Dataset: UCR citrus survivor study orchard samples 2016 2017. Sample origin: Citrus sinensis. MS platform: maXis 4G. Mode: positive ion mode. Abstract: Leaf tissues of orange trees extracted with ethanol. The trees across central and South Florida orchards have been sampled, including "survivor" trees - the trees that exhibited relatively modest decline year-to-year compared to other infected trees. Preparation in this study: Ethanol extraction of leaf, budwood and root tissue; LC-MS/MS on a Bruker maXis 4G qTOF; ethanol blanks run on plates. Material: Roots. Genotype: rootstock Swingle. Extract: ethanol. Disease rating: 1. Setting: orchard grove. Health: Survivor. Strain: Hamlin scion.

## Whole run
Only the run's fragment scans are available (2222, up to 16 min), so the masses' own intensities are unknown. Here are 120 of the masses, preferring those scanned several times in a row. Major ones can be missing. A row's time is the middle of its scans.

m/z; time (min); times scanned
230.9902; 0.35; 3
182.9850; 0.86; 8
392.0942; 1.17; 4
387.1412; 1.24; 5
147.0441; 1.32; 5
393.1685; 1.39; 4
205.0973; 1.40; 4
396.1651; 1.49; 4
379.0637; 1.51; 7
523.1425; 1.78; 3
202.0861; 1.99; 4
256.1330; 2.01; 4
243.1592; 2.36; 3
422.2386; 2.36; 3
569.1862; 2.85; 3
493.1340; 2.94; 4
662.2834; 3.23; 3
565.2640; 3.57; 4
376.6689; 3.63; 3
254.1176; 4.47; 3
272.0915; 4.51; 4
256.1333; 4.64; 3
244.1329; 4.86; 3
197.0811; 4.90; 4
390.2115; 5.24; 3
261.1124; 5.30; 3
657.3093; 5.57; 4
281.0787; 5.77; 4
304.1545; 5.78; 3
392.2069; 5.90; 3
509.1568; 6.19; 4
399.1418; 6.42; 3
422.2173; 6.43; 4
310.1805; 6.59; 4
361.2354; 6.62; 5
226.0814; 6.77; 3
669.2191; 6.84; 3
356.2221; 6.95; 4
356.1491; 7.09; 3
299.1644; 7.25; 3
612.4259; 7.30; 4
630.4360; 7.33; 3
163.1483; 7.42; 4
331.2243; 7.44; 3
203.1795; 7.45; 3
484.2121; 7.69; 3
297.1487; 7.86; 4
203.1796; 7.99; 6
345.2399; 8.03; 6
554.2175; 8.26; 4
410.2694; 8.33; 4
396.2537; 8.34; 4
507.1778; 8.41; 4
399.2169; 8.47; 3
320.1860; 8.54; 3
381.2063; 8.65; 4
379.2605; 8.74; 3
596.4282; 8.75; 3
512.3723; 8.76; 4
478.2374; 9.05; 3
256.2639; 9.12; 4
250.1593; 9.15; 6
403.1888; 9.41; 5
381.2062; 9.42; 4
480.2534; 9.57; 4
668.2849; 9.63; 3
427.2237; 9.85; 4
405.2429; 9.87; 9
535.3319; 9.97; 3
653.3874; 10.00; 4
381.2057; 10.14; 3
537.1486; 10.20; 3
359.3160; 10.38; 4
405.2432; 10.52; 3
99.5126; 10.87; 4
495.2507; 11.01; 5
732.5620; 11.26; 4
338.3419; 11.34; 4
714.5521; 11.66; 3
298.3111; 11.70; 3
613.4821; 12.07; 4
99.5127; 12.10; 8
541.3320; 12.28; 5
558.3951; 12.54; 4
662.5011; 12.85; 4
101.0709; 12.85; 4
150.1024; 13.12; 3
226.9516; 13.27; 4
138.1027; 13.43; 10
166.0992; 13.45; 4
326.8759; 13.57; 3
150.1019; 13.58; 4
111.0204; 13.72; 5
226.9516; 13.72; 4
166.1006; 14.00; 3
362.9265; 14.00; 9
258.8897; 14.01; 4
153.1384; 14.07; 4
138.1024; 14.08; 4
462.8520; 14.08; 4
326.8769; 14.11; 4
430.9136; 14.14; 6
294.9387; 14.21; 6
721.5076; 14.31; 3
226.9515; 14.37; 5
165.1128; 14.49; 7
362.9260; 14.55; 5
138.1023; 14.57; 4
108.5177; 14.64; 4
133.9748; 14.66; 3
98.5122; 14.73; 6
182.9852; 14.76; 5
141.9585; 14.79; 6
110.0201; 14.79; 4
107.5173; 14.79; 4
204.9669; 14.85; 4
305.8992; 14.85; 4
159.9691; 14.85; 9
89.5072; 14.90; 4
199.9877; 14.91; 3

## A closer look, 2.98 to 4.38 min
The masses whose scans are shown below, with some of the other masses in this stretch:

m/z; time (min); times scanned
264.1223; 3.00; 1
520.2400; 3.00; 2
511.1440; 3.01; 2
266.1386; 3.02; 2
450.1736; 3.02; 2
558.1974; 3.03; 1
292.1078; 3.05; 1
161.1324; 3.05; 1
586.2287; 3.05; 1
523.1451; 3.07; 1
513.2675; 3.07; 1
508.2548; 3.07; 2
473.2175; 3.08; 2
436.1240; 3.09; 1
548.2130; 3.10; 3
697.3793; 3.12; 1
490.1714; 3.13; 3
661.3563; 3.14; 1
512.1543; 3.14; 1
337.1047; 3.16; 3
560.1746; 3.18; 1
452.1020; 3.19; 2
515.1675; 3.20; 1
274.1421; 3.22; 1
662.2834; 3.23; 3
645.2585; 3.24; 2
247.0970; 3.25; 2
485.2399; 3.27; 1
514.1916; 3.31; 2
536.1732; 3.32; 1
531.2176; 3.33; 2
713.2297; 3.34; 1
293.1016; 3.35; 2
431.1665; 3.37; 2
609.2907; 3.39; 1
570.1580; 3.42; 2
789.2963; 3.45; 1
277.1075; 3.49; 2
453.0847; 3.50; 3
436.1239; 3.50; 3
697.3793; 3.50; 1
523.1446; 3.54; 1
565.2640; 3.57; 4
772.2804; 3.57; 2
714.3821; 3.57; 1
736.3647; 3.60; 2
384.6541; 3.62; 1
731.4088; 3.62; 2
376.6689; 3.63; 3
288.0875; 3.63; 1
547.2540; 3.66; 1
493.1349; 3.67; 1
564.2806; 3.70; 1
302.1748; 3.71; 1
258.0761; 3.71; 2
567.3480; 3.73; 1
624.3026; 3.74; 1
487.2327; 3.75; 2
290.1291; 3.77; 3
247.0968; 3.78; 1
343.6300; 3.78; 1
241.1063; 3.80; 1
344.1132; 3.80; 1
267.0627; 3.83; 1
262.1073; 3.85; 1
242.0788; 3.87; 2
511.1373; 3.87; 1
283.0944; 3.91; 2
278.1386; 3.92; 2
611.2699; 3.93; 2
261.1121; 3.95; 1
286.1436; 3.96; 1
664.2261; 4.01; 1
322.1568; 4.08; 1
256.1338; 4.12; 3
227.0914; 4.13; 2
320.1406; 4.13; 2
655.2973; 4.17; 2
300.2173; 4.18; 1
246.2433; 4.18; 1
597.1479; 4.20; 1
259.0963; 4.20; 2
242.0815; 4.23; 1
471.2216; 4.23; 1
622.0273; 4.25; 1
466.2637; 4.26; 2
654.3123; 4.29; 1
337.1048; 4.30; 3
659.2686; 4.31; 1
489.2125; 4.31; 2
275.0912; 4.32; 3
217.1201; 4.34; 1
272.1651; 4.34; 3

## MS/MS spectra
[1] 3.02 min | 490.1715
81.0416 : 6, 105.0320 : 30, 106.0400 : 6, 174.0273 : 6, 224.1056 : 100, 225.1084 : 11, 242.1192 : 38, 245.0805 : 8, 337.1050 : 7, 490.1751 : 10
Ion C24H28NO10+, likely [M+H]+ of C24H27NO10; structure open. A better scan would help confirm this.
Candidates for C24H27NO10 [M+H]+, with the chance of each: O=C(O)CC(=O)OCC1OC(OC(CNC(=O)c2ccccc2)c2ccccc2)C(O)C(O)C1O (in silico) (0.14) | not listed (0.86)
Peak formulas, by exact mass: 224.1056 = C15H14NO+ | 242.1192 = C15H16NO2+ | 245.0805 = C14H13O4+ | 337.1050 = C20H17O5+ | 490.1751 = precursor

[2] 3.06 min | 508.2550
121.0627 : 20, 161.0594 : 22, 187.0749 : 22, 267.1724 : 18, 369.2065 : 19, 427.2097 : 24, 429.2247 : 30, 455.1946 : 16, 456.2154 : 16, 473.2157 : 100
Best ion formula, uncertain: C26H38NO9+. A better scan would help confirm this.
Peak formulas, by exact mass: 161.0594 = C10H9O2+ | 187.0749 = C12H11O2+ | 267.1724 = C19H23O+ | 369.2065 = C23H29O4+ | 427.2097 = C25H31O6+ | 429.2247 = C25H33O6+ (loss of CH5NO3) | 473.2157 = C26H33O8+ (loss of H2O + NH3)

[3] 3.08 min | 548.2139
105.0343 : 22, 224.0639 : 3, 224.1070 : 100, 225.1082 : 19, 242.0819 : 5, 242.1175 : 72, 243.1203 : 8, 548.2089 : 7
Best ion formula, uncertain: C27H34NO11+. A better scan would help confirm this.
Candidates for C27H33NO11 [M+H]+, with the chance of each: C=Cc1ccc(C=Nc2ccc(OC3OC(CO)C(OC4OC(CO)C(O)C(O)C4O)C(O)C3O)cc2)cc1 (0.12) | not listed (0.88)
Peak formulas, by exact mass: 105.0343 = C7H5O+ | 224.1070 = C15H14NO+ | 242.0819 = C14H12NO3+ | 242.1175 = C15H16NO2+ | 548.2089 = precursor

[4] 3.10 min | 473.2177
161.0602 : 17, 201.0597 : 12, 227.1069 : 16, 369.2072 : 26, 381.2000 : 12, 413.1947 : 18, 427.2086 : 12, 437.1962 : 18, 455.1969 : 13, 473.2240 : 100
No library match. No confident formula. Losses from the precursor: 2 H2O to 437.1962, C2H4O2 to 413.1947.

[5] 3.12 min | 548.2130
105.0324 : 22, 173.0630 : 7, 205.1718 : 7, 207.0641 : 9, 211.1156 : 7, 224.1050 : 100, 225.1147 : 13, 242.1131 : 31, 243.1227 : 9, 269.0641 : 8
Best ion formula, uncertain: C27H34NO11+.
Candidates for C27H33NO11 [M+H]+, with the chance of each: C=Cc1ccc(C=Nc2ccc(OC3OC(CO)C(OC4OC(CO)C(O)C(O)C4O)C(O)C3O)cc2)cc1 (0.10) | not listed (0.90)
Peak formulas, by exact mass: 105.0324 = C7H5O+ | 207.0641 = C11H11O4+ | 243.1227 = C12H19O5+ | 269.0641 = C12H13O7+

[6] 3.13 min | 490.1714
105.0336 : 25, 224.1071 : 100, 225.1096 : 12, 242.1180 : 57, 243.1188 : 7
Best ion formula, uncertain: C24H28NO10+.
Peak formulas, by exact mass: 105.0336 = C7H5O+ | 224.1071 = C15H14NO+ | 242.1180 = C15H16NO2+

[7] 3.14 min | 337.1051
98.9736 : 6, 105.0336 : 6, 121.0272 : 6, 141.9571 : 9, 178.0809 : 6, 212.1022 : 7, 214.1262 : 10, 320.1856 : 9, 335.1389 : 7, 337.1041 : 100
Best ion formula, uncertain: C20H17O5+. A better scan would help confirm this.

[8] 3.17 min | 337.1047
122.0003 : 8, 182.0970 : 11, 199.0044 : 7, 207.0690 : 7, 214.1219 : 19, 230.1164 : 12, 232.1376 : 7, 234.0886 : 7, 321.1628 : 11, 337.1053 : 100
Best ion formula, uncertain: C20H17O5+. A better scan would help confirm this.

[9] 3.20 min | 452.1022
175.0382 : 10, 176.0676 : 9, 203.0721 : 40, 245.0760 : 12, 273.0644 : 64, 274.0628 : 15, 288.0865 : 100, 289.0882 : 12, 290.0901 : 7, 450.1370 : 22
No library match. No confident formula.

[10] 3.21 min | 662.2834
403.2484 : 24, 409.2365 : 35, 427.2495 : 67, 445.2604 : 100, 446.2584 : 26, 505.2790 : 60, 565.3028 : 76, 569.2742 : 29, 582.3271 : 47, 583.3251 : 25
Best ion formula, uncertain: C30H48NO13S+.
Peak formulas, by exact mass: 565.3028 = C30H45O10+ (loss of H3NO3S) | 569.2742 = C29H45O9S+ (loss of CH3NO4) | 582.3271 = C30H48NO10+ (loss of SO3)

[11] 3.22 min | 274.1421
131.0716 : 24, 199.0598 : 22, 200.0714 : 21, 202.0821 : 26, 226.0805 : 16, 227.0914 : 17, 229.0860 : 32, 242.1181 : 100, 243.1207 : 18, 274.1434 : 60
Best ion formula, uncertain: C16H20NO3+. A better scan would help confirm this.
Peak formulas, by exact mass: 131.0716 = C6H11O3+ | 200.0714 = C12H10NO2+ (loss of C4H10O) | 229.0860 = C14H13O3+ (loss of C2H7N) | 242.1181 = C15H16NO2+ (loss of CH4O) | 274.1434 = precursor

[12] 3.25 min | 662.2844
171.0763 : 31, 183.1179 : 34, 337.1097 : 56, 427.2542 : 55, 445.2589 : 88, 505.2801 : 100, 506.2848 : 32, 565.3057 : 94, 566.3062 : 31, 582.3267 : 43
Best ion formula, uncertain: C30H48NO13S+. A better scan would help confirm this.
Peak formulas, by exact mass: 183.1179 = C14H15+ | 565.3057 = C30H45O10+ (loss of H3NO3S) | 582.3267 = C30H48NO10+ (loss of SO3)

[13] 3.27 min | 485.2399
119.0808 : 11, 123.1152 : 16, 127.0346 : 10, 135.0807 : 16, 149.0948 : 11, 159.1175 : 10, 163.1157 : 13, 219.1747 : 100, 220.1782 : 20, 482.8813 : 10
Best ion formula, uncertain: C24H37O10+. A better scan would help confirm this.
Peak formulas, by exact mass: 135.0807 = C9H11O+ | 149.0948 = C10H13O+ | 159.1175 = C12H15+ | 219.1747 = C15H23O+

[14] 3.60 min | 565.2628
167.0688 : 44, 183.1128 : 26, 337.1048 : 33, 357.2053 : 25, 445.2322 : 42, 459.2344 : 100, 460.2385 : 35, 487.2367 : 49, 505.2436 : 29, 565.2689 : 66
Best ion formula, uncertain: C29H41O11+. A better scan would help confirm this.
Peak formulas, by exact mass: 167.0688 = C9H11O3+ | 357.2053 = C22H29O4+ | 459.2344 = C26H35O7+ | 487.2367 = C27H35O8+ (loss of C2H6O3) | 505.2436 = C27H37O9+ (loss of C2H4O2) | 565.2689 = precursor

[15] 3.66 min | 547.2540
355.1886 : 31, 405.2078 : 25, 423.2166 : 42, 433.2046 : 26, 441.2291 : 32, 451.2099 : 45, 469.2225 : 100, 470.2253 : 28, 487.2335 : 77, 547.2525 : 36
Composition C29H39O10+; not identified further.
Peak formulas, by exact mass: 355.1886 = C22H27O4+ | 405.2078 = C26H29O4+ | 423.2166 = C26H31O5+ | 441.2291 = C26H33O6+ | 451.2099 = C27H31O6+ | 469.2225 = C27H33O7+ (loss of C2H6O3) | 487.2335 = C27H35O8+ (loss of C2H4O2) | 547.2525 = precursor

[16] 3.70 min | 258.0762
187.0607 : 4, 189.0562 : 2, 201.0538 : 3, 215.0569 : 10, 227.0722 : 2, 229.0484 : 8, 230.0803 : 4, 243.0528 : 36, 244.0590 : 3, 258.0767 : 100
Ion C14H12NO4+, likely [M+H]+ of C14H11NO4; structure open.
Peak formulas, by exact mass: 189.0562 = C11H9O3+ (loss of C3H3NO) | 201.0538 = C12H9O3+ (loss of C2H3NO) | 229.0484 = C13H9O4+ (loss of CH3N) | 230.0803 = C13H12NO3+ (loss of CO) | 258.0767 = precursor

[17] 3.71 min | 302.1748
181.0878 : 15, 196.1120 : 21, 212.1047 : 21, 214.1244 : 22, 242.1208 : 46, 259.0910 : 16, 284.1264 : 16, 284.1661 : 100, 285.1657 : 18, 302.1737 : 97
Best ion formula, uncertain: C18H24NO3+.

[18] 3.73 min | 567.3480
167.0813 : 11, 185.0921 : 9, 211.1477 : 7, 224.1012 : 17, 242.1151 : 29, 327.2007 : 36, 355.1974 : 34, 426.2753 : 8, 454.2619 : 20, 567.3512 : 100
Best ion formula, uncertain: C27H47N6O7+.
Candidates for C27H46N6O7 [M+H]+, with the chance of each: Cyclo(glycylleucylvalylleucylprolylseryl), CC(C)CC1N=C(O)C(C(C)C)N=C(O)C(CC(C)C)N=C(O)CN=C(O)C(CO)N=C(O)C2CCCN2C1=O (0.38) | not listed (0.62)
Peak formulas, by exact mass: 167.0813 = C8H11N2O2+ | 185.0921 = C8H13N2O3+ | 211.1477 = C16H19+ | 355.1974 = C16H27N4O5+ | 426.2753 = C25H36N3O3+ | 454.2619 = C21H36N5O6+ | 567.3512 = precursor

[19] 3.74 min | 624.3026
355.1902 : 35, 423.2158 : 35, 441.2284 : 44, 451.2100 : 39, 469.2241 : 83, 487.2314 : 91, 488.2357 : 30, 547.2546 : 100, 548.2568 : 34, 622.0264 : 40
Composition C31H46NO12+; not identified further.
Peak formulas, by exact mass: 355.1902 = C22H27O4+ | 441.2284 = C26H33O6+ | 469.2241 = C20H37O12+ | 487.2314 = C27H35O8+ | 547.2546 = C29H39O10+ (loss of C2H7NO2)

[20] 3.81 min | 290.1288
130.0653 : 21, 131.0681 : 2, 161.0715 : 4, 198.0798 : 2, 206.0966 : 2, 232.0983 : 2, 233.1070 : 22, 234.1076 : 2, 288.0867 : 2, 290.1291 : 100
Ion C18H16N3O+, likely [M+H]+ of C18H15N3O; structure open.
Peak formulas, by exact mass: 130.0653 = C9H8N+ | 161.0715 = C9H9N2O+ | 206.0966 = C15H12N+ (loss of C3H4N2O) | 233.1070 = C16H13N2+ (loss of C2H3NO) | 290.1291 = precursor

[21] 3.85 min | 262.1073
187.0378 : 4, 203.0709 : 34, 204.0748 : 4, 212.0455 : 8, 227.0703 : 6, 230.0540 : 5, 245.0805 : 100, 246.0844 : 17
Composition C14H16NO4+; not identified further.
Peak formulas, by exact mass: 203.0709 = C12H11O3+ (loss of C2H5NO) | 227.0703 = C14H11O3+ (loss of H2O + NH3) | 245.0805 = C14H13O4+ (loss of NH3)

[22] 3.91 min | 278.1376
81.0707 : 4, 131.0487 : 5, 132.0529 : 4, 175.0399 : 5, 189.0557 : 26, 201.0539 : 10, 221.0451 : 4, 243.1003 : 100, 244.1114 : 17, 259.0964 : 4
Ion C15H20NO4+, likely [M+NH4]+ of C15H16O4; structure open.
Peak formulas, by exact mass: 131.0487 = C9H7O+ | 175.0399 = C10H7O3+ | 189.0557 = C11H9O3+ (loss of C4H11NO) | 201.0539 = C12H9O3+ | 243.1003 = C15H15O3+ (loss of H2O + NH3)

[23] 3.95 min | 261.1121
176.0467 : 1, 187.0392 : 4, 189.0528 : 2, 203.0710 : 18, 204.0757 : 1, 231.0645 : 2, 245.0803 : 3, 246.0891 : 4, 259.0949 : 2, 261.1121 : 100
Composition C15H17O4+; not identified further.
Peak formulas, by exact mass: 187.0392 = C11H7O3+ (loss of C4H10O) | 203.0710 = C12H11O3+ (loss of C3H6O) | 231.0645 = C13H11O4+ (loss of C2H6) | 245.0803 = C14H13O4+ (loss of CH4) | 261.1121 = precursor

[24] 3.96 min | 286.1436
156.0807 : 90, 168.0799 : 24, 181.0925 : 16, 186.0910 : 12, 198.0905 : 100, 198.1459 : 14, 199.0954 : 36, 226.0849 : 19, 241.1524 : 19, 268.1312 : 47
Ion C17H20NO3+, likely [M+H]+ of C17H19NO3; structure open.
Peak formulas, by exact mass: 156.0807 = C11H10N+ | 168.0799 = C12H10N+ | 186.0910 = C12H12NO+ | 198.0905 = C13H12NO+ (loss of C4H8O2) | 226.0849 = C14H12NO2+ (loss of C3H8O) | 268.1312 = C17H18NO2+ (loss of H2O)

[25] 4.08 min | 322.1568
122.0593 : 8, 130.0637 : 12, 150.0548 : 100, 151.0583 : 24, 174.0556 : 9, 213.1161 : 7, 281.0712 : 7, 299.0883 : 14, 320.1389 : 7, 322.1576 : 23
Ion C19H20N3O2+, likely [M+H]+ of C19H19N3O2; structure open. A better scan would help confirm this.
Peak formulas, by exact mass: 122.0593 = C7H8NO+ | 130.0637 = C9H8N+ | 150.0548 = C8H8NO2+ | 174.0556 = C10H8NO2+ | 322.1576 = precursor

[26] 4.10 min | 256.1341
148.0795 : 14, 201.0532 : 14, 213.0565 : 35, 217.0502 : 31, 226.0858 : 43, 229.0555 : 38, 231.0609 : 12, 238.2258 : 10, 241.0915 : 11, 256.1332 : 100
Best ion formula, uncertain: C16H18NO2+. A better scan would help confirm this. Much of the strong signal is not assigned to this ion.

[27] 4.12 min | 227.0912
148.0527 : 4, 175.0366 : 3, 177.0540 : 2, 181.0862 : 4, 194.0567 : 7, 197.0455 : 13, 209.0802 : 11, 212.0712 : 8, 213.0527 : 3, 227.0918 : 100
Composition C11H15O5+; not identified further.
Candidates for C11H14O5 [M+H]+, with the chance of each: 1-(2-hydroxy-3,4,6-trimethoxyphenyl)ethanone, COc1cc(OC)c(C(C)=O)c(O)c1OC (0.12) | 1-(2-hydroxy-3,5,6-trimethoxyphenyl)ethanone, COc1cc(OC)c(OC)c(C(C)=O)c1O (0.08) | COc1cc(O)c(C(C)=O)c(OC)c1OC (0.05) | not listed (0.75)
Peak formulas, by exact mass: 177.0540 = C10H9O3+ | 181.0862 = C10H13O3+ (loss of CH2O2) | 197.0455 = C9H9O5+ (loss of C2H6) | 209.0802 = C11H13O4+ (loss of H2O) | 227.0918 = precursor

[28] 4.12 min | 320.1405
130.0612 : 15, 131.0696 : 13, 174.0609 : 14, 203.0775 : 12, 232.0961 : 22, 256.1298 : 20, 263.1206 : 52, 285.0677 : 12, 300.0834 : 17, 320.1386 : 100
Composition C19H18N3O2+; not identified further. A better scan would help confirm this. Much of the strong signal is not assigned to this ion.

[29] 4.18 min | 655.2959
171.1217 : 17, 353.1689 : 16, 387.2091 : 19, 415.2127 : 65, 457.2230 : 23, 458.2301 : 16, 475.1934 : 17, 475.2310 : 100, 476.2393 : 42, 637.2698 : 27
Best ion formula, uncertain: C32H47O14+.
Peak formulas, by exact mass: 415.2127 = C24H31O6+ | 457.2230 = C26H33O7+ | 475.1934 = C25H31O9+ | 475.2310 = C26H35O8+

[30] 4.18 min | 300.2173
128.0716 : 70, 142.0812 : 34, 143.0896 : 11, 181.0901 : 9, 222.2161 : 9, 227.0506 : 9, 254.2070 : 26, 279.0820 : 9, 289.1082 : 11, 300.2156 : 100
Best ion formula, uncertain: C16H30NO4+.

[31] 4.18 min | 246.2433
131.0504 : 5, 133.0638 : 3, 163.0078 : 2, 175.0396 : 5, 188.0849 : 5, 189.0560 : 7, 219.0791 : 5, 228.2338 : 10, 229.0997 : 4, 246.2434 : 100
Best ion formula, uncertain: C14H32NO2+.

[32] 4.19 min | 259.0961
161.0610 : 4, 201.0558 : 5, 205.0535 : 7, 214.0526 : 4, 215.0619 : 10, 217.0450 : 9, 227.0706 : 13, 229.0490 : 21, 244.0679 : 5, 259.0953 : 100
Tentatively Xanthoxyletin, COc1c2c(cc3oc(=O)ccc13)OC(C)(C)C=C2 or a related isomer (C15H14O4, [M+H]+). Likely class: Coumarins and derivatives.
Candidates for C15H14O4 [M+H]+, with the chance of each: Xanthoxyletin, COc1c2c(cc3oc(=O)ccc13)OC(C)(C)C=C2 (0.19) | 5-Methoxyseselin, COc1cc2c(c3oc(=O)ccc13)C=CC(C)(C)O2 (0.06) | Alloxanthoxyletin, COc1cc2oc(=O)ccc2c2c1C=CC(C)(C)O2 (0.04) | not listed (0.71)
Peak formulas, by exact mass: 161.0610 = C10H9O2+ (loss of C5H6O2) | 201.0558 = C12H9O3+ (loss of C3H6O) | 227.0706 = C14H11O3+ (loss of CH4O) | 229.0490 = C13H9O4+ (loss of C2H6) | 259.0953 = precursor

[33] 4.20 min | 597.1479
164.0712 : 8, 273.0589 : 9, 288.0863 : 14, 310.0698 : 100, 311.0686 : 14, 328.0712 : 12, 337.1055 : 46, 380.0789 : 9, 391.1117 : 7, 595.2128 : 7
Composition C30H26N2NaO10+; not identified further. A better scan would help confirm this.
Peak formulas, by exact mass: 164.0712 = C9H10NO2+

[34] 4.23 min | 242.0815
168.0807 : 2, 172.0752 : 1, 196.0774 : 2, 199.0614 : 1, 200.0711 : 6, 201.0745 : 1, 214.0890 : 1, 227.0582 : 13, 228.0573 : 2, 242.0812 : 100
Ion C14H12NO3+, likely [M+H]+ of C14H11NO3; structure open. Likely class: Quinolines and derivatives.
Candidates for C14H11NO3 [M+H]+, with the chance of each: 1,3-dihydroxy-N-methylacridone, Cn1c2ccccc2c(=O)c2c(O)cc(O)cc21 (0.49) | 3,8-dihydroxy-5-methylphenanthridin-6-one, Cn1c(=O)c2cc(O)ccc2c2ccc(O)cc21 (0.06) | 1,3-dihydroxy-8-methyl-10H-acridin-9-one, Cc1cccc2[nH]c3cc(O)cc(O)c3c(=O)c12 (0.05) | not listed (0.40)
Peak formulas, by exact mass: 168.0807 = C12H10N+ (loss of C2H2O3) | 172.0752 = C11H10NO+ (loss of C3H2O2) | 196.0774 = C13H10NO+ (loss of CH2O2) | 200.0711 = C12H10NO2+ (loss of C2H2O) | 242.0812 = precursor

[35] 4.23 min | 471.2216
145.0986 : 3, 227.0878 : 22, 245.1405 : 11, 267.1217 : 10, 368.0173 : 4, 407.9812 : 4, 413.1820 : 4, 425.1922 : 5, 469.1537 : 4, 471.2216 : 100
Ion C21H36NaO10+, likely [M+Na]+ of C21H36O10; structure open. A better scan would help confirm this.
Peak formulas, by exact mass: 227.0878 = C9H16NaO5+ | 245.1405 = C12H21O5+ | 471.2216 = precursor

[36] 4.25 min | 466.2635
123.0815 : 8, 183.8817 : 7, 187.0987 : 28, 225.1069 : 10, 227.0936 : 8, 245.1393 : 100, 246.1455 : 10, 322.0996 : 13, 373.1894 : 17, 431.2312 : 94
Appears at about the same time as scan 35, and together they fit one molecule, C21H36O10, as [M+Na]+ there and [M+NH4]+ here. The ion is then C21H40NO10+.
Peak formulas, by exact mass: 123.0815 = C8H11O+ | 245.1393 = C12H21O5+ | 431.2312 = C21H35O9+ (loss of H2O + NH3)

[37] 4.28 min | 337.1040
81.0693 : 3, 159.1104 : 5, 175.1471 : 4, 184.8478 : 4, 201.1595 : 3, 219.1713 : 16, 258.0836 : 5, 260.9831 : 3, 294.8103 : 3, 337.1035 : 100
Composition C18H18NaO5+; not identified further. This ion alone may not settle the call.

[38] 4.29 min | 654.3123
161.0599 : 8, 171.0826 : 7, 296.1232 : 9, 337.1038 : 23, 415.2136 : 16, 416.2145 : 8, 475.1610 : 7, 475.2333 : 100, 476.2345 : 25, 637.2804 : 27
Ion C32H48NO13+, likely [M+NH4]+ of C32H44O13; structure open. A better scan would help confirm this.
Peak formulas, by exact mass: 161.0599 = C10H9O2+ | 415.2136 = C24H31O6+ | 475.2333 = C26H35O8+ | 637.2804 = C32H45O13+ (loss of NH3)

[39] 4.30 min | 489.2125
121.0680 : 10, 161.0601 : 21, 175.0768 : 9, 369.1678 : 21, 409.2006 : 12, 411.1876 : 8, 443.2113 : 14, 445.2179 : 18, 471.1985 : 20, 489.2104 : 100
Best ion formula, uncertain: C26H33O9+.
Candidates for C26H32O9 [M+H]+, with the chance of each: Ichangin, CC(C)(O)C1CC(=O)C2(C)C(CCC3(C)C(c4ccoc4)OC(=O)C4OC432)C12COC(=O)CC2O (0.10) | Limonoate A-ring-lactone, CC1(C)OC2CC(=O)OCC23C1CC(=O)C1(C)C3CCC(C)(C(O)c2ccoc2)C12OC2C(=O)O (0.06) | isolimonoic acid, CC1(C)OCC2(C(O)CC(=O)O)C1CC(=O)C1(C)C2CCC2(C)C(c3ccoc3)OC(=O)C3OC321 (0.03) | not listed (0.81)
Peak formulas, by exact mass: 161.0601 = C10H9O2+ | 175.0768 = C11H11O2+ | 369.1678 = C22H25O5+ | 409.2006 = C25H29O5+ (loss of CH4O4) | 471.1985 = C26H31O8+ (loss of H2O) | 489.2104 = precursor

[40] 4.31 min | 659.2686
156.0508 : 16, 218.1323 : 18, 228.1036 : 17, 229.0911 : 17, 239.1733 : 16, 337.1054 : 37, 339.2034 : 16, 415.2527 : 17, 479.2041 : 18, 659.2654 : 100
Comes out with scan 38, and the two masses fit one molecule, C32H44O13, as [M+NH4]+ there and [M+Na]+ here. That would make the ion C32H44NaO13+.
Peak formulas, by exact mass: 229.0911 = C7H17O8+ | 339.2034 = C15H31O8+ | 479.2041 = C26H32NaO7+ | 659.2654 = precursor

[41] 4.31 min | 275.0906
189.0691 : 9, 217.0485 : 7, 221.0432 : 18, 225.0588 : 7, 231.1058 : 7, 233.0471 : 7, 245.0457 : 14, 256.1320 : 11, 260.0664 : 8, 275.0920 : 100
Best ion formula, uncertain: C15H15O5+.

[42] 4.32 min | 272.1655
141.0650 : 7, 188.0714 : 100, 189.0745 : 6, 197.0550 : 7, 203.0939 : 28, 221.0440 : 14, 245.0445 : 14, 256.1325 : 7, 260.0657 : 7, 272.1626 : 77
Ion C17H22NO2+, likely [M+H]+ of C17H21NO2; structure open. A better scan would help confirm this.
Candidates for C17H21NO2 [M+H]+, with the chance of each: COc1cccc2c(=O)cc(CCC=C(C)C)n(C)c12 (in silico) (0.15) | not listed (0.85)
Peak formulas, by exact mass: 188.0714 = C11H10NO2+ (loss of C6H12) | 256.1325 = C16H18NO2+ (loss of CH4) | 272.1626 = precursor

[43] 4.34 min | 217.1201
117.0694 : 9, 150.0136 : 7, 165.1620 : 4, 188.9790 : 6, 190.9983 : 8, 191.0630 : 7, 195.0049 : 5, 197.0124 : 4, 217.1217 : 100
Composition C12H18NaO2+; not identified further. This ion alone may not settle the call.

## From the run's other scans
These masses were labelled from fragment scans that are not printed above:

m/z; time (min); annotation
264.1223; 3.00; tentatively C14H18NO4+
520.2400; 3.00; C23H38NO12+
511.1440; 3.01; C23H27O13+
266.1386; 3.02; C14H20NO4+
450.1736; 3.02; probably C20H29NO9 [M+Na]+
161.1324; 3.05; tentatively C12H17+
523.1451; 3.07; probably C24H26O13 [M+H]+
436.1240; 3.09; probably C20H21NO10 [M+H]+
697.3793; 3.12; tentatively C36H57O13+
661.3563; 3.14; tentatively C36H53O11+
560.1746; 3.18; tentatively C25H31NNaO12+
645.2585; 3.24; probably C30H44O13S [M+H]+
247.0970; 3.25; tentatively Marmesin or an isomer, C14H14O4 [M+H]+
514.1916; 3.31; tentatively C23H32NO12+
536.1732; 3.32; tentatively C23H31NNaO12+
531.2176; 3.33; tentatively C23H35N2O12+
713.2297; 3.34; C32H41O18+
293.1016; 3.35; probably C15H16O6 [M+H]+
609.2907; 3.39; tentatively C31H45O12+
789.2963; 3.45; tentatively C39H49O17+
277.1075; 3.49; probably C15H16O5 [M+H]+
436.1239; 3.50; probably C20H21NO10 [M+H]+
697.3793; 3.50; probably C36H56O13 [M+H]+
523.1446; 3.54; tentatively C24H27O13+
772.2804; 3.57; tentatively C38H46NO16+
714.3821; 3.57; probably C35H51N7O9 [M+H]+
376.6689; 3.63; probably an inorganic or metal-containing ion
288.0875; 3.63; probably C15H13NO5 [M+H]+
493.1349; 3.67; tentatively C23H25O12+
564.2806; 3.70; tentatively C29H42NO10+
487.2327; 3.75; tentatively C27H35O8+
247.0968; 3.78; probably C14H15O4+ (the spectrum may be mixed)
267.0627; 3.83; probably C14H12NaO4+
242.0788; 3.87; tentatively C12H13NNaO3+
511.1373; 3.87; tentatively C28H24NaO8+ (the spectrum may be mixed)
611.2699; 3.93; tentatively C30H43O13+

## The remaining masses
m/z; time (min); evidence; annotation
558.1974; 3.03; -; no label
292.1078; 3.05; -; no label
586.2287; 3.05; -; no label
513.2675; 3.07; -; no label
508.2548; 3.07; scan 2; tentatively C26H38NO9+
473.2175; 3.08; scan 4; no label
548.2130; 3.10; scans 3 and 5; tentatively C27H34NO11+
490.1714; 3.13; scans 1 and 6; probably C24H27NO10 [M+H]+
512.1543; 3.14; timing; probably [M+Na]+ of the molecule that gives 490.1714 (C24H27NO10)
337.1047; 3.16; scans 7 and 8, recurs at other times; tentatively C20H17O5+ (perhaps background, or a peak's tail)
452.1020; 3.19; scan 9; no label
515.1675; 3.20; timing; probably [2M+Na]+ of the molecule that gives 247.0970 (tentatively Marmesin or an isomer)
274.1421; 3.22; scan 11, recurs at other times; tentatively C16H20NO3+ (perhaps background, or a peak's tail)
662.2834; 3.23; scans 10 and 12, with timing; probably [M+NH4]+ of the molecule that gives 645.2585 (C30H44O13S)
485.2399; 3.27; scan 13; tentatively C24H37O10+
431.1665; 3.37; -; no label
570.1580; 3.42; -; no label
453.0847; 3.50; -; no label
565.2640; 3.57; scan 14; tentatively C29H41O11+
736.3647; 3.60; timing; probably [M+Na]+ of the molecule that gives 714.3821 (C35H51N7O9)
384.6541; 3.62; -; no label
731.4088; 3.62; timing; probably [M+NH4]+ of the molecule that gives 714.3821 (C35H51N7O9)
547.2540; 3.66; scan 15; C29H39O10+
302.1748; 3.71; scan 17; tentatively C18H24NO3+
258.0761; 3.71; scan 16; probably C14H11NO4 [M+H]+
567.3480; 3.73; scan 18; tentatively C27H47N6O7+
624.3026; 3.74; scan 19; C31H46NO12+
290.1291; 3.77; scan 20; probably C18H15N3O [M+H]+
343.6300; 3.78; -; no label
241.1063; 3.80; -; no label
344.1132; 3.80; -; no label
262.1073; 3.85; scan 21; C14H16NO4+
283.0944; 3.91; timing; probably [M+Na]+ of the molecule that gives 278.1386 (C15H16O4)
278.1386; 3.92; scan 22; probably C15H16O4 [M+NH4]+
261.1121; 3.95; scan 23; C15H17O4+
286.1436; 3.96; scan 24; probably C17H19NO3 [M+H]+
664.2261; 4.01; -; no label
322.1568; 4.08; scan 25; probably C19H19N3O2 [M+H]+
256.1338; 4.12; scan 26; tentatively C16H18NO2+ (the spectrum may be mixed)
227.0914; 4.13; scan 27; C11H15O5+
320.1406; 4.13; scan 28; probably C19H18N3O2+ (the spectrum may be mixed)
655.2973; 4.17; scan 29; tentatively C32H47O14+
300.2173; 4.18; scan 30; tentatively C16H30NO4+
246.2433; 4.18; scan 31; tentatively C14H32NO2+
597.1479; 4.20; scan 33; probably C30H26N2NaO10+
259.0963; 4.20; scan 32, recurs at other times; tentatively Xanthoxyletin or an isomer, C15H14O4 [M+H]+ (perhaps background, or a peak's tail)
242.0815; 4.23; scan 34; probably C14H11NO3 [M+H]+
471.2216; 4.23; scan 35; probably C21H36O10 [M+Na]+
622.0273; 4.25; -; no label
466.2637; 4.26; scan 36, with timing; probably [M+NH4]+ of the molecule that gives 471.2216 (C21H36O10)
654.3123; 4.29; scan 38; probably C32H44O13 [M+NH4]+
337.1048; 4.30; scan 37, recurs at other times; probably C18H18NaO5+ (perhaps background, or a peak's tail)
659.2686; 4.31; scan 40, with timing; probably [M+Na]+ of the molecule that gives 654.3123 (C32H44O13)
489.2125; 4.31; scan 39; tentatively C26H33O9+
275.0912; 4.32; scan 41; tentatively C15H15O5+
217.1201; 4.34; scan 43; probably C12H18NaO2+
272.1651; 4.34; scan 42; probably C17H21NO2 [M+H]+

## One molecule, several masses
- At 3.13 min, 2 masses probably come from one molecule, C24H27NO10: 490.1714 [M+H]+ and 512.1543 [M+Na]+.
- At 3.24 min, 2 masses probably come from one molecule, C30H44O13S: 645.2585 [M+H]+ and 662.2834 [M+NH4]+.
- At 3.25 min, 2 masses probably come from one molecule, tentatively Marmesin or an isomer (C14H14O4): 247.0970 [M+H]+ and 515.1675 [2M+Na]+.
- At 3.57 min, 3 masses probably come from one molecule, C35H51N7O9: 714.3821 [M+H]+, 736.3647 [M+Na]+ and 731.4088 [M+NH4]+.
- At 3.92 min, 2 masses probably come from one molecule, C15H16O4: 278.1386 [M+NH4]+ and 283.0944 [M+Na]+.
- At 4.23 min, 2 masses probably come from one molecule, C21H36O10: 471.2216 [M+Na]+ and 466.2637 [M+NH4]+.
- At 4.29 min, 2 masses probably come from one molecule, C32H44O13: 654.3123 [M+NH4]+ and 659.2686 [M+Na]+.